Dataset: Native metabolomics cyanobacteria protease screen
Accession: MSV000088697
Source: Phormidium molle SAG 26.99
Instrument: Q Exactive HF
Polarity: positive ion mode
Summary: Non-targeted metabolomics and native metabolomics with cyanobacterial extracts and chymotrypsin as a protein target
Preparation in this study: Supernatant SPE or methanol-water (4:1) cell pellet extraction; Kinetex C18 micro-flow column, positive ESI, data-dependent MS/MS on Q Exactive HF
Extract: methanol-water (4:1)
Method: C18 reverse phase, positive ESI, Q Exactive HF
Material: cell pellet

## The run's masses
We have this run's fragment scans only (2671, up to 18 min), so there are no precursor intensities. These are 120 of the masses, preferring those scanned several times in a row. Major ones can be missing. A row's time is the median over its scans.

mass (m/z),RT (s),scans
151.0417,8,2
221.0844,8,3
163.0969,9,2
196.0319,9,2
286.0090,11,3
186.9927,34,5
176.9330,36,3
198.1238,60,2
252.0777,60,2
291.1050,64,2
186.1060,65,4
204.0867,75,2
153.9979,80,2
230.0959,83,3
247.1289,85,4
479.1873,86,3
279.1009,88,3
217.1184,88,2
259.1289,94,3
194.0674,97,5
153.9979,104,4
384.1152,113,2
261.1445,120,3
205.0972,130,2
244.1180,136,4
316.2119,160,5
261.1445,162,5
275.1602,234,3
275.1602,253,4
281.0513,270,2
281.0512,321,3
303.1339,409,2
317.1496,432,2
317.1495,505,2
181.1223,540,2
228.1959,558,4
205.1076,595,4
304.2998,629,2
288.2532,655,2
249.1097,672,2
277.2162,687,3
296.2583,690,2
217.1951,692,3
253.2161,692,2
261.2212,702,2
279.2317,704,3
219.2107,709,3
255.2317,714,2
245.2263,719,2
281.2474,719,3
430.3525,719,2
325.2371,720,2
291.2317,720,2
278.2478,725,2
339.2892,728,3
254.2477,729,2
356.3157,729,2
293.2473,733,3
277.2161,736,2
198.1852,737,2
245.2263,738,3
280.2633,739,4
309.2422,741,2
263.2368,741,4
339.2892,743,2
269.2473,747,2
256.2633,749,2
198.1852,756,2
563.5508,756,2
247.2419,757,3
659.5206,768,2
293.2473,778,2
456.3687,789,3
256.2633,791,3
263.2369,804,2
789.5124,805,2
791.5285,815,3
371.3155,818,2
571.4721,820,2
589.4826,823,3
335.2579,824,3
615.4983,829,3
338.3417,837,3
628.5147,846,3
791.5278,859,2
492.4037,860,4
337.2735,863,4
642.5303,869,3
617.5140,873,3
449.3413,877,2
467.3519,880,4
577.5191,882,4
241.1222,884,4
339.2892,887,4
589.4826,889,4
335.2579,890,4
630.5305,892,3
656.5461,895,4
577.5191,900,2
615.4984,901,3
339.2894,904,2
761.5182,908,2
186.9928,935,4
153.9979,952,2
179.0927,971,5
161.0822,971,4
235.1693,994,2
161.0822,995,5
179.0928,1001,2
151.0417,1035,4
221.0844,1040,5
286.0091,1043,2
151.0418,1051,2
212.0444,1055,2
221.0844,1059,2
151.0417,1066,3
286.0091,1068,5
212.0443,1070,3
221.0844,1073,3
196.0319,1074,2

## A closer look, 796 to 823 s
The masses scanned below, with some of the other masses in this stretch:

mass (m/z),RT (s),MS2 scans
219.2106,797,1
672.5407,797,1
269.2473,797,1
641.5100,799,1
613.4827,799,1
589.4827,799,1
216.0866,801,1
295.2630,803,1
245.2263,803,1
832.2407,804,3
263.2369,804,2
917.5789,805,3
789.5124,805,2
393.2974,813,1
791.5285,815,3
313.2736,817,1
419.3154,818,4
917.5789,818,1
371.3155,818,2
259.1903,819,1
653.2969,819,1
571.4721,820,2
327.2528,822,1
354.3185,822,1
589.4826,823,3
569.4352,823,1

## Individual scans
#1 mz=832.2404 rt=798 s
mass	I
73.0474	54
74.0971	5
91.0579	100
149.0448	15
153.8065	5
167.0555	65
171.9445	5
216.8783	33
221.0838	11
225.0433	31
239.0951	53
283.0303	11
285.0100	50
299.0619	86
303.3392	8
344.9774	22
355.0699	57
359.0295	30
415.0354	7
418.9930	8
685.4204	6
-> Likely siloxane background ion.

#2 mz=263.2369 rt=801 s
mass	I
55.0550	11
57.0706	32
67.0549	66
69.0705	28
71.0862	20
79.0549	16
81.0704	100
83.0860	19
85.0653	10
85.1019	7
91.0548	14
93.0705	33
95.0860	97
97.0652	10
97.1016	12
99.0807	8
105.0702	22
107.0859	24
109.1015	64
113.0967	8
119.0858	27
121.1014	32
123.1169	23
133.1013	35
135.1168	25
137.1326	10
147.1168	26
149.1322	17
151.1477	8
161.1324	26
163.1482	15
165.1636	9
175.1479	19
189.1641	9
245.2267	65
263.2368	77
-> Fragments: 95.0860 C7H11+, 81.0704 C6H9+, 67.0549 C5H7+. Composition C18H31O+; not identified further. Class: Fatty Acyls.

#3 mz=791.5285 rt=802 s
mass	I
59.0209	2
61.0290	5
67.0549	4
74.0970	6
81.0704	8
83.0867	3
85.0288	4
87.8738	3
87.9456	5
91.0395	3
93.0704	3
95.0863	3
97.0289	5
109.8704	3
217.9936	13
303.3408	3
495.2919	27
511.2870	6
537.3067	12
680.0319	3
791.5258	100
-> By mass alone: 97.0289 C5H5O2+, 85.0288 C4H5O2+, 81.0704 C6H9+, 74.0970 C4H12N+, 61.0290 C2H5O2+.

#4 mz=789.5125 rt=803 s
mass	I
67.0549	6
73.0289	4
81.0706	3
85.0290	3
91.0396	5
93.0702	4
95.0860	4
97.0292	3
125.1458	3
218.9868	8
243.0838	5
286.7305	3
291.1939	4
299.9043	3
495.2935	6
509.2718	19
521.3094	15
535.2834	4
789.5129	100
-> By mass alone: 95.0860 C7H11+, 93.0702 C7H9+, 91.0396 C3H7O3+, 85.0290 C4H5O2+, 73.0289 C3H5O2+.

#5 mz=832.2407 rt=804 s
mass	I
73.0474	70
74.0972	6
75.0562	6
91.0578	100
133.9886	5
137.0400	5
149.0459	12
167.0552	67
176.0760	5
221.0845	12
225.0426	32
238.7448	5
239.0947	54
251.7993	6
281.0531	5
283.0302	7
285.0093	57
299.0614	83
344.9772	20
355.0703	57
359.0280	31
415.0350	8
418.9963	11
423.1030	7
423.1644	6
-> Likely siloxane background ion.

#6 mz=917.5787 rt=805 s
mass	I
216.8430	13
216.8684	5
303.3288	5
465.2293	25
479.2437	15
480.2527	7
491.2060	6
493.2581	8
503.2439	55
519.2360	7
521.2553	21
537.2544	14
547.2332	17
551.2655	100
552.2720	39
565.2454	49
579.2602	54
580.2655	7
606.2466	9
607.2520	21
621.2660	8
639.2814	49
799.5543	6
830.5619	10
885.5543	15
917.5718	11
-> Ion formula probably C56H77N4O7+.
Candidates for C56H76N4O7 [M+H]+, with the chance of each:
C=Cc1c(C)c2cc3nc(c4c5nc(cc6[nH]c(cc1[nH]2)c(C)c6CC)C(C)=C5C(=O)OC4(OC)C(=O)OC)C(CCC(=O)OCC=C(C)CCCC(C)CCCC(C)CCCC(C)C)C3C (0.27)
C=Cc1c2[nH]c(c1C)C=C1N=C(C(=C(O)C(=O)OC)C3=NC(=CC4=NC(=C2)C(C)=C4CC)C(C)=C3C(=O)OC)C(CCC(=O)OCC=C(C)CCCC(C)CCCC(C)CCCC(C)C)C1C (0.04)
other (0.69)

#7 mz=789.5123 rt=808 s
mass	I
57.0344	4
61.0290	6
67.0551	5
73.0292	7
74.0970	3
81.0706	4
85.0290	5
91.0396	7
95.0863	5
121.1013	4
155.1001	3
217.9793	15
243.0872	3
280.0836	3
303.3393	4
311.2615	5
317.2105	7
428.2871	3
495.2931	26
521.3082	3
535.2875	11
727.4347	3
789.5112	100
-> By mass alone: 121.1013 C9H13+, 91.0396 C3H7O3+, 85.0290 C4H5O2+, 81.0706 C6H9+, 61.0290 C2H5O2+.

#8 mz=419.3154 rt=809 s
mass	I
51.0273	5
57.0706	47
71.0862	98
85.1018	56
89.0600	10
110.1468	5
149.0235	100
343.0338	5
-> Tentative formulas, best first: C26H43O4+ 0.90. If right, neutral C26H42O4, [M+H]+. Assuming C26H43O4+: peaks explained: 149.0235 C8H5O3+, 71.0862 C5H11+.

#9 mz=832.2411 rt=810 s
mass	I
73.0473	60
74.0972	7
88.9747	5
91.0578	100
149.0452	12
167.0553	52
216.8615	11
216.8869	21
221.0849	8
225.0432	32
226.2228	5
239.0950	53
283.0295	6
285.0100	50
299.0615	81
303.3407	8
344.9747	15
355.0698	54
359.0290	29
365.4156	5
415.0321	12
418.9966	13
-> Likely siloxane background ion.

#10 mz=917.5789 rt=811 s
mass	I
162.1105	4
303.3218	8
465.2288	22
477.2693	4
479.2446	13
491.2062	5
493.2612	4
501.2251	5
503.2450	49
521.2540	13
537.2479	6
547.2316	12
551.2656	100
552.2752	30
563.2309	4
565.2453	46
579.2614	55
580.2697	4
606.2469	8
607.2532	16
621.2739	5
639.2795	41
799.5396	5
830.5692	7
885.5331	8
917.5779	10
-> Assigned product ions: 579.2614 C34H35N4O5+, 551.2656 C33H35N4O4+. Ion formula probably C56H77N4O7+.
Candidates for C56H76N4O7 [M+H]+, with the chance of each:
C=Cc1c(C)c2cc3nc(c4c5nc(cc6[nH]c(cc1[nH]2)c(C)c6CC)C(C)=C5C(=O)OC4(OC)C(=O)OC)C(CCC(=O)OCC=C(C)CCCC(C)CCCC(C)CCCC(C)C)C3C (0.27)
C=Cc1c2[nH]c(c1C)C=C1N=C(C(=C(O)C(=O)OC)C3=NC(=CC4=NC(=C2)C(C)=C4CC)C(C)=C3C(=O)OC)C(CCC(=O)OCC=C(C)CCCC(C)CCCC(C)CCCC(C)C)C1C (0.04)
other (0.69)

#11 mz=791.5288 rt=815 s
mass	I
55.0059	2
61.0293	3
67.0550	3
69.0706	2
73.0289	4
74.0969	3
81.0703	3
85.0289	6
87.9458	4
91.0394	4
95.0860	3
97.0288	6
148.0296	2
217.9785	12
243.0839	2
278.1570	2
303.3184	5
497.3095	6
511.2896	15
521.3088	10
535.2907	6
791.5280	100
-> By mass alone: 97.0288 C5H5O2+, 91.0394 C3H7O3+, 85.0289 C4H5O2+, 74.0969 C4H12N+, 73.0289 C3H5O2+.

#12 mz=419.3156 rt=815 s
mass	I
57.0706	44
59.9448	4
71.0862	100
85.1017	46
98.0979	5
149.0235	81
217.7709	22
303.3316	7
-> Tentative formulas, best first: C26H43O4+ 0.84. If right, neutral C26H42O4, [M+H]+. Assuming C26H43O4+: peaks explained: 149.0235 C8H5O3+, 85.1017 C6H13+, 71.0862 C5H11+.

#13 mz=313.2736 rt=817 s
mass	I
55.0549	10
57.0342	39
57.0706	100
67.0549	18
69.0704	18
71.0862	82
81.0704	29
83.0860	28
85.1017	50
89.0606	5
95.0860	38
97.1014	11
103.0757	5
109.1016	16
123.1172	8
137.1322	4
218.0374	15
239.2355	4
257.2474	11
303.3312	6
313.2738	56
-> Assigned ions: 95.0860 C7H11+, 85.1017 C6H13+, 81.0704 C6H9+, 71.0862 C5H11+, 57.0706 C4H9+, 57.0342 C3H5O+. Probably MG 16:0, C19H38O4, as [M+H-H2O]+.

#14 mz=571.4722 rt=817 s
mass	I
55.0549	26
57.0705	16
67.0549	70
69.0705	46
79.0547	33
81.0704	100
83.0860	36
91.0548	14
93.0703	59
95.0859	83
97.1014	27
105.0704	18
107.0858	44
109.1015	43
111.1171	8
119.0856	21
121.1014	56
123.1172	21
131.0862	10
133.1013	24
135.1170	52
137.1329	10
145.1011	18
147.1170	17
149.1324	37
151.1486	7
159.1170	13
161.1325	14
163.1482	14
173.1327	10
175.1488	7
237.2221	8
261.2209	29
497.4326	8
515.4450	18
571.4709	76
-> Fragment formulas: 95.0859 C7H11+, 93.0703 C7H9+, 81.0704 C6H9+, 67.0549 C5H7+. Ion formula probably C37H63O4+.

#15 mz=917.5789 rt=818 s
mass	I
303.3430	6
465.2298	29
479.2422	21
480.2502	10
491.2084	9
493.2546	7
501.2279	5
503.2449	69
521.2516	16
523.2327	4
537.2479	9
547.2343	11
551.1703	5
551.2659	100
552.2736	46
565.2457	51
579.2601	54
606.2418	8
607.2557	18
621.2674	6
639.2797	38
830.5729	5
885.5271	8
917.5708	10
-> Assigned product ions: 607.2557 C35H35N4O6+, 579.2601 C34H35N4O5+, 565.2457 C33H33N4O5+, 551.2659 C33H35N4O4+, 547.2343 C33H31N4O4+, 465.2298 C29H29N4O2+. Ion formula probably C56H77N4O7+.
Candidates for C56H76N4O7 [M+H]+, with the chance of each:
C=Cc1c(C)c2cc3nc(c4c5nc(cc6[nH]c(cc1[nH]2)c(C)c6CC)C(C)=C5C(=O)OC4(OC)C(=O)OC)C(CCC(=O)OCC=C(C)CCCC(C)CCCC(C)CCCC(C)C)C3C (0.27)
C=Cc1c2[nH]c(c1C)C=C1N=C(C(=C(O)C(=O)OC)C3=NC(=CC4=NC(=C2)C(C)=C4CC)C(C)=C3C(=O)OC)C(CCC(=O)OCC=C(C)CCCC(C)CCCC(C)CCCC(C)C)C1C (0.04)
other (0.69)

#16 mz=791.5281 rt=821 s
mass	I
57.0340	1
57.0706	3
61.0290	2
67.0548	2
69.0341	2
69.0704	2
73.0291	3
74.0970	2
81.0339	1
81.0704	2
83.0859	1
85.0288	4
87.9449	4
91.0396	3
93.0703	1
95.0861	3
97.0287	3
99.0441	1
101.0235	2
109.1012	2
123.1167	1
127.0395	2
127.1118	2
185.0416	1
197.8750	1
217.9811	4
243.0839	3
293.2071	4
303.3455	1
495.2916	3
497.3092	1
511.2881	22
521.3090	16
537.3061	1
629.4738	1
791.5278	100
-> By mass alone: 127.1118 C8H15O+, 97.0287 C5H5O2+, 95.0861 C7H11+, 91.0396 C3H7O3+, 85.0288 C4H5O2+.

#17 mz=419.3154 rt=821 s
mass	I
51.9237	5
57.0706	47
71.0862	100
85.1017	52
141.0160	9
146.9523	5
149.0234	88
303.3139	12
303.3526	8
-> Tentative formulas, best first: C26H43O4+ 0.84. If right, neutral C26H42O4, [M+H]+. Assuming C26H43O4+: fragments: 149.0234 C8H5O3+, 85.1017 C6H13+, 71.0862 C5H11+.

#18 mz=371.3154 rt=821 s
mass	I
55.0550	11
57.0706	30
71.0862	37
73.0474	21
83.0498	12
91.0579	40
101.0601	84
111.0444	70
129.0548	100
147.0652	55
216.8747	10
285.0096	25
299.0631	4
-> Assigned product ions: 129.0548 C6H9O3+, 111.0444 C6H7O2+, 101.0601 C5H9O2+. [M+H]+ of C22H42O4, probably Di(2-ethylhexyl) adipate, CCCCC(CC)COC(=O)CCCCC(=O)OCC(CC)CCCC. Class: Fatty Acyls.
Candidates for C22H42O4 [M+H]+, with the chance of each:
Di(2-ethylhexyl) adipate, CCCCC(CC)COC(=O)CCCCC(=O)OCC(CC)CCCC (0.86)
other (0.14)

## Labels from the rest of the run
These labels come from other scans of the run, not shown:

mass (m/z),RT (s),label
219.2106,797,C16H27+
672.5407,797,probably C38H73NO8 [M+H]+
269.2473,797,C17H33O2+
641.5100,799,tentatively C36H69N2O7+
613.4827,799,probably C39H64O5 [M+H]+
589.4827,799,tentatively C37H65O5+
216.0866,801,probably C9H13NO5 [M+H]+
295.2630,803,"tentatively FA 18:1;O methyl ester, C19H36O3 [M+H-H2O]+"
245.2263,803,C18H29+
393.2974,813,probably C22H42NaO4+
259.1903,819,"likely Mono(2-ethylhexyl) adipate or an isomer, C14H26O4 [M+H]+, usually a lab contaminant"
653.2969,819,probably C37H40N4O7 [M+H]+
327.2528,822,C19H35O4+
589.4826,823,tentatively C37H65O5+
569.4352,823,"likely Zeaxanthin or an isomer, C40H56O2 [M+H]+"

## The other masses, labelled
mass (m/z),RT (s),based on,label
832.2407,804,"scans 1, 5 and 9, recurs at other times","probably a siloxane background ion (perhaps background, or a peak's tail)"
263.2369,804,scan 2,C18H31O+
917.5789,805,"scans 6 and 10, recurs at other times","tentatively C56H77N4O7+ (perhaps background, or a peak's tail)"
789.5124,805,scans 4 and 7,unknown
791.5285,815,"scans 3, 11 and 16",unknown
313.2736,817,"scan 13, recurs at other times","likely MG 16:0, C19H38O4 [M+H-H2O]+ (perhaps background, or a peak's tail)"
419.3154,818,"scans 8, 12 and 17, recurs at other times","unknown (perhaps background, or a peak's tail)"
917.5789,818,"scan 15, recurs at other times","tentatively C56H77N4O7+ (perhaps background, or a peak's tail)"
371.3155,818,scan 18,"likely Di(2-ethylhexyl) adipate, C22H42O4 [M+H]+, usually a lab contaminant"
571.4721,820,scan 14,tentatively C37H63O4+
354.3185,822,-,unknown